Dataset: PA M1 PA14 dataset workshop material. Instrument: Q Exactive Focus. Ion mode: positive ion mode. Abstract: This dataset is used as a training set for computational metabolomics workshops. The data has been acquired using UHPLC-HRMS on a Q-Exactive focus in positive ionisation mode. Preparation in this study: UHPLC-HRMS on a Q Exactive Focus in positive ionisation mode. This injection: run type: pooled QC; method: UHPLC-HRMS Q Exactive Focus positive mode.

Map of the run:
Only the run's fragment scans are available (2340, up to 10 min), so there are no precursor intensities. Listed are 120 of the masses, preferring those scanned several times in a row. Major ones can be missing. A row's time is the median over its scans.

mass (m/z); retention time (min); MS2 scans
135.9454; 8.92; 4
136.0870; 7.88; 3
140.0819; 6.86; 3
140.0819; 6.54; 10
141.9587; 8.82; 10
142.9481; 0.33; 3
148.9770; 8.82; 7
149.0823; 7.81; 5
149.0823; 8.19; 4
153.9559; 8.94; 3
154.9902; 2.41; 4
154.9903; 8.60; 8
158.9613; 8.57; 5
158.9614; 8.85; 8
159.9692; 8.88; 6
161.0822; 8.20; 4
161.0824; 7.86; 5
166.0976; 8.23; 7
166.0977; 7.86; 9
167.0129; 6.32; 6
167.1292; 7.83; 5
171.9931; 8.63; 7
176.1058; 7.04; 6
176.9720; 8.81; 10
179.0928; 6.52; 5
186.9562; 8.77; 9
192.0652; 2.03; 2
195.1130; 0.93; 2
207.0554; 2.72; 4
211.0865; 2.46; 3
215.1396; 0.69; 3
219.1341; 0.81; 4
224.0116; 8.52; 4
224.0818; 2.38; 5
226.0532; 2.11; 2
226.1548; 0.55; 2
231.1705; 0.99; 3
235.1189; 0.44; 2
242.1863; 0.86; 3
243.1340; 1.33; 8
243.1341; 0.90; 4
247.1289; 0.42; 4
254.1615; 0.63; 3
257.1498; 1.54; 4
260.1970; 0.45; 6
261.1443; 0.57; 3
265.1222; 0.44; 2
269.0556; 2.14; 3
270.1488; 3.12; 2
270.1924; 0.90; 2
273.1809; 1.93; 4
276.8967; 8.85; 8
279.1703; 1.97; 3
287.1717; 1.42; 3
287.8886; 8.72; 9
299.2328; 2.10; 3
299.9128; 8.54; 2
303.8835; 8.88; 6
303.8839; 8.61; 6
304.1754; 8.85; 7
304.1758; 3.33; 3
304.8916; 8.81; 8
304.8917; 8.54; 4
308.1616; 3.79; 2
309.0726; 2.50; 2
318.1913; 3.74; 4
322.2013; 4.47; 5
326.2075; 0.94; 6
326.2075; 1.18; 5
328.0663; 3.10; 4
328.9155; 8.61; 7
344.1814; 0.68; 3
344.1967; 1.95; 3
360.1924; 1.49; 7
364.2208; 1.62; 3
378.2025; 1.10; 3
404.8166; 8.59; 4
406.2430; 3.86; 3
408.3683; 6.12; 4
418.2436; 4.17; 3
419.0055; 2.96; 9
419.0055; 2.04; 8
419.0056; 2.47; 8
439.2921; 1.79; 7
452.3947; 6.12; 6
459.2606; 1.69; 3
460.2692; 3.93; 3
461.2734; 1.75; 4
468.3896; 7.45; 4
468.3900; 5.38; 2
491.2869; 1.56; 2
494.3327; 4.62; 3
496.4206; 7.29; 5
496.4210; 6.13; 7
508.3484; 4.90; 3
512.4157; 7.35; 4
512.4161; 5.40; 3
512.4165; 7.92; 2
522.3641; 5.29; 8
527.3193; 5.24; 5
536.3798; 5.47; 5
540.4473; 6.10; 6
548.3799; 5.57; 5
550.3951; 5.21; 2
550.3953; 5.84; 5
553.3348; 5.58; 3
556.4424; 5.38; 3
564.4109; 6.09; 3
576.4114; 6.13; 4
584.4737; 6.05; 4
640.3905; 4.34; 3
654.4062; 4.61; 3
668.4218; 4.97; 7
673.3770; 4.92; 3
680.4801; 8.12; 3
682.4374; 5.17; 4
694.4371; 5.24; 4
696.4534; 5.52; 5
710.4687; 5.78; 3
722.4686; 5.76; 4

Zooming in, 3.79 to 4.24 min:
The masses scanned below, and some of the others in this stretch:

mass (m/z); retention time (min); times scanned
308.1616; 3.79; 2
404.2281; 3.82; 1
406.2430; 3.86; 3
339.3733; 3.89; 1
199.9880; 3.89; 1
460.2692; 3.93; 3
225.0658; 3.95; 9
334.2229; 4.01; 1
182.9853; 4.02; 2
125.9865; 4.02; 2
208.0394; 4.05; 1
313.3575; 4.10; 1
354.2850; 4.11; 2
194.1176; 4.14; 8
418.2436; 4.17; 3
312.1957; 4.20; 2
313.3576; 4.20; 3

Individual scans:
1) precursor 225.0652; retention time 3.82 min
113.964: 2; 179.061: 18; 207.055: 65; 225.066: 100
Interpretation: [M+H]+ of C13H8N2O2, probably phenazine-1-carboxylic acid, O=C(O)c1cccc2nc3ccccc3nc12. Confidence 0.90. Class: Diazanaphthalenes.
Fragment ions:
179.061 C12H7N2+
207.055 C13H7N2O+
225.066 C13H9N2O2+ precursor
Possible structures for C13H8N2O2 [M+H]+ (probability):
phenazine-1-carboxylic acid, O=C(O)c1cccc2nc3ccccc3nc12 (90%)
something else (10%)

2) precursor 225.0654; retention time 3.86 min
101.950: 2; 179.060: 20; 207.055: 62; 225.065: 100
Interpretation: [M+H]+ of C13H8N2O2, probably phenazine-1-carboxylic acid, O=C(O)c1cccc2nc3ccccc3nc12. Confidence 0.90. Class: Diazanaphthalenes.
Fragment ions:
179.060 C12H7N2+
207.055 C13H7N2O+
225.065 C13H9N2O2+ precursor
Possible structures for C13H8N2O2 [M+H]+ (probability):
phenazine-1-carboxylic acid, O=C(O)c1cccc2nc3ccccc3nc12 (90%)
something else (10%)

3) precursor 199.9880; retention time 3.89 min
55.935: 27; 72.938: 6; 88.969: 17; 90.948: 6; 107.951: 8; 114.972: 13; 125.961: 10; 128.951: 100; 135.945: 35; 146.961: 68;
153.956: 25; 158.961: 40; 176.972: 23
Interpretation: Reads as inorganic or metal-containing ion. Confidence 0.80.

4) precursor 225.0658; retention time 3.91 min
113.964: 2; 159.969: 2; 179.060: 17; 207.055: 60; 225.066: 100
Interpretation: [M+H]+ of C13H8N2O2, probably phenazine-1-carboxylic acid, O=C(O)c1cccc2nc3ccccc3nc12. Confidence 0.90. Class: Diazanaphthalenes.
Fragment ions:
179.060 C12H7N2+
207.055 C13H7N2O+
225.066 C13H9N2O2+ precursor
Possible structures for C13H8N2O2 [M+H]+ (probability):
phenazine-1-carboxylic acid, O=C(O)c1cccc2nc3ccccc3nc12 (90%)
something else (10%)

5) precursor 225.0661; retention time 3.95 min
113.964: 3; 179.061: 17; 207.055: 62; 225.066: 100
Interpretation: [M+H]+ of C13H8N2O2, probably phenazine-1-carboxylic acid, O=C(O)c1cccc2nc3ccccc3nc12. A better scan would help confirm this. Confidence 0.87.
Fragment ions:
179.061 C12H7N2+
207.055 C13H7N2O+
225.066 C13H9N2O2+ precursor
Possible structures for C13H8N2O2 [M+H]+ (probability):
phenazine-1-carboxylic acid, O=C(O)c1cccc2nc3ccccc3nc12 (87%)
something else (13%)

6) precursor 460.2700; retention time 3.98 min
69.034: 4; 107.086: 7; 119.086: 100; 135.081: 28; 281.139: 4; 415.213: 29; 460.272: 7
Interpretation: Losses from the precursor: C2H7N to 415.213. Formula candidates: C26H38NO6+, score 0.84. If C26H38NO6+: assigned ions: 415.213 C24H31O6+, 281.139 C15H21O5+, 135.081 C9H11O+, 119.086 C9H11+, 107.086 C8H11+, 69.034 C4H5O+.

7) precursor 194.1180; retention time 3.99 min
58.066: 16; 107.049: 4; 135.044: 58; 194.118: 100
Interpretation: [M]+ of C11H16NO2; best candidate, uncertain: (4-carboxyphenyl)methyl-trimethylazanium, C[N+](C)(C)Cc1ccc(C(=O)O)cc1. Confidence 0.58.
Fragment ions:
58.066 C3H8N+
107.049 C7H7O+
135.044 C8H7O2+
194.118 C11H16NO2+ precursor
Possible structures for C11H16NO2 [M]+ (probability):
(4-carboxyphenyl)methyl-trimethylazanium, C[N+](C)(C)Cc1ccc(C(=O)O)cc1 (58%)
(3-carboxyphenyl)methyl-trimethylazanium, C[N+](C)(C)Cc1cccc(C(=O)O)c1 (6%)
something else (36%)

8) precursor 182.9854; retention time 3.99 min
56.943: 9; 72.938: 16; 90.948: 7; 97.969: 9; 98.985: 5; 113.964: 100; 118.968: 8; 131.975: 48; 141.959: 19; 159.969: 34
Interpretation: Reads as inorganic or metal-containing ion. Confidence 0.80.

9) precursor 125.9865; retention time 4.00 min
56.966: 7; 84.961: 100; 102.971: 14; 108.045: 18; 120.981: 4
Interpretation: Reads as calcium adduct ion (CaC3H4NO2+). Confidence 0.65.

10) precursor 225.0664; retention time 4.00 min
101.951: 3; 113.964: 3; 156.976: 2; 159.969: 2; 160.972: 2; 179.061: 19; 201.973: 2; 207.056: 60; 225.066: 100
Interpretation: [M+H]+ of C13H8N2O2, probably phenazine-1-carboxylic acid, O=C(O)c1cccc2nc3ccccc3nc12. Confidence 0.89. Class: Diazanaphthalenes.
Fragment ions:
179.061 C12H7N2+
207.056 C13H7N2O+
225.066 C13H9N2O2+ precursor
Possible structures for C13H8N2O2 [M+H]+ (probability):
phenazine-1-carboxylic acid, O=C(O)c1cccc2nc3ccccc3nc12 (89%)
something else (11%)

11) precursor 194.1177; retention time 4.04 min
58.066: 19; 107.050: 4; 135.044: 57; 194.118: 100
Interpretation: [M]+ of C11H16NO2; best candidate, uncertain: (4-carboxyphenyl)methyl-trimethylazanium, C[N+](C)(C)Cc1ccc(C(=O)O)cc1. Confidence 0.58.
Fragment ions:
58.066 C3H8N+
107.050 C7H7O+
135.044 C8H7O2+
194.118 C11H16NO2+ precursor
Possible structures for C11H16NO2 [M]+ (probability):
(4-carboxyphenyl)methyl-trimethylazanium, C[N+](C)(C)Cc1ccc(C(=O)O)cc1 (58%)
(3-carboxyphenyl)methyl-trimethylazanium, C[N+](C)(C)Cc1cccc(C(=O)O)c1 (6%)
something else (36%)

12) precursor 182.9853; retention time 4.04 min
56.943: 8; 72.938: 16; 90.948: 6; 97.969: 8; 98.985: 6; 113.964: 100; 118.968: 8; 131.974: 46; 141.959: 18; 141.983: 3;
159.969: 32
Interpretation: Reads as inorganic or metal-containing ion. Confidence 0.80.

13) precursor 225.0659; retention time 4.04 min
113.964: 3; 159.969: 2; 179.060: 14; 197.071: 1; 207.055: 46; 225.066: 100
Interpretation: [M+H]+ of C13H8N2O2, probably phenazine-1-carboxylic acid, O=C(O)c1cccc2nc3ccccc3nc12. Confidence 0.89. Class: Diazanaphthalenes.
Fragment ions:
179.060 C12H7N2+
207.055 C13H7N2O+
225.066 C13H9N2O2+ precursor
Possible structures for C13H8N2O2 [M+H]+ (probability):
phenazine-1-carboxylic acid, O=C(O)c1cccc2nc3ccccc3nc12 (89%)
something else (11%)

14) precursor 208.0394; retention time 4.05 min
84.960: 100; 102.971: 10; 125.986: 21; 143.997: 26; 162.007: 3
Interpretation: Reads as calcium adduct ion (CaC7H10N3O2+). Confidence 0.80.

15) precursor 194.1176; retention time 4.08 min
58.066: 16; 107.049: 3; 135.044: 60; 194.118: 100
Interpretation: [M]+ of C11H16NO2; best candidate, uncertain: (4-carboxyphenyl)methyl-trimethylazanium, C[N+](C)(C)Cc1ccc(C(=O)O)cc1. Confidence 0.58.
Fragment ions:
58.066 C3H8N+
107.049 C7H7O+
135.044 C8H7O2+
194.118 C11H16NO2+ precursor
Possible structures for C11H16NO2 [M]+ (probability):
(4-carboxyphenyl)methyl-trimethylazanium, C[N+](C)(C)Cc1ccc(C(=O)O)cc1 (58%)
(3-carboxyphenyl)methyl-trimethylazanium, C[N+](C)(C)Cc1cccc(C(=O)O)c1 (6%)
something else (36%)

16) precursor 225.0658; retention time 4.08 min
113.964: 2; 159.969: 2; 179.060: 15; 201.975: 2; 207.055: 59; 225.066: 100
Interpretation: [M+H]+ of C13H8N2O2, probably phenazine-1-carboxylic acid, O=C(O)c1cccc2nc3ccccc3nc12. Confidence 0.89. Class: Diazanaphthalenes.
Fragment ions:
179.060 C12H7N2+
207.055 C13H7N2O+
225.066 C13H9N2O2+ precursor
Possible structures for C13H8N2O2 [M+H]+ (probability):
phenazine-1-carboxylic acid, O=C(O)c1cccc2nc3ccccc3nc12 (89%)
something else (11%)

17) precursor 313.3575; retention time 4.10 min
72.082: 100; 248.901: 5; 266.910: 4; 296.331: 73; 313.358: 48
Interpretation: Ion C20H45N2+, likely [M+H]+ of C20H44N2; structure open. Confidence 0.99. Class: Organonitrogen compounds.
Fragment ions:
72.082 C4H10N+
296.331 C20H42N+
313.358 C20H45N2+ precursor

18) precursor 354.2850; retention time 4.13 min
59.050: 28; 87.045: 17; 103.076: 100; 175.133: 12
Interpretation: Ion C17H40NO6+, likely [M+NH4]+ of C17H36O6; structure open. Confidence 0.94. Class: Organooxygen compounds.
Fragment ions:
59.050 C3H7O+
87.045 C4H7O2+
103.076 C5H11O2+
175.133 C9H19O3+
Possible structures for C17H36O6 [M+NH4]+ (probability):
CCCCOCCOCCOCOCCOCCOCCCC (42%)
something else (58%)

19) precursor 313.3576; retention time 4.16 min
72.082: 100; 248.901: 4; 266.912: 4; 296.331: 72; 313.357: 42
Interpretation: Ion C20H45N2+, likely [M+H]+ of C20H44N2; structure open. Confidence 0.99. Class: Organonitrogen compounds.
Fragment ions:
72.082 C4H10N+
296.331 C20H42N+
313.357 C20H45N2+ precursor

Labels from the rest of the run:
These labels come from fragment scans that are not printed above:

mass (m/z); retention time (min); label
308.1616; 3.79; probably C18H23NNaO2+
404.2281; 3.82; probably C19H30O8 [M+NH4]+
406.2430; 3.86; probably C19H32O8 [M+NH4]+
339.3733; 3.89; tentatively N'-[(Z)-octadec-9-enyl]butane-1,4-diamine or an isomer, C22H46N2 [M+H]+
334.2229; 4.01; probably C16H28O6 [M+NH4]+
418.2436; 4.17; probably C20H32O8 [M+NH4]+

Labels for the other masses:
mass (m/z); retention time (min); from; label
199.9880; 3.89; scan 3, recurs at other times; probably an inorganic or metal-containing ion (perhaps background, or a peak's tail)
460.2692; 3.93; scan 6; unknown
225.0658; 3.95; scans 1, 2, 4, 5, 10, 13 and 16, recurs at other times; likely phenazine-1-carboxylic acid, C13H8N2O2 [M+H]+ (perhaps background, or a peak's tail)
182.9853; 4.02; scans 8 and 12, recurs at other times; probably an inorganic or metal-containing ion (perhaps background, or a peak's tail)
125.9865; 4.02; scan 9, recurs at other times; probably a calcium adduct ion (perhaps background, or a peak's tail)
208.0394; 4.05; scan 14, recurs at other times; probably a calcium adduct ion (perhaps background, or a peak's tail)
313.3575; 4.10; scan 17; probably C20H44N2 [M+H]+
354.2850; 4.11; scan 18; probably C17H36O6 [M+NH4]+
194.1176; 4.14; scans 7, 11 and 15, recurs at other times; tentatively (4-carboxyphenyl)methyl-trimethylazanium, C11H16NO2 [M]+, usually a lab contaminant (perhaps background, or a peak's tail)
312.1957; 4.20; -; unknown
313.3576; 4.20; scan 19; probably C20H44N2 [M+H]+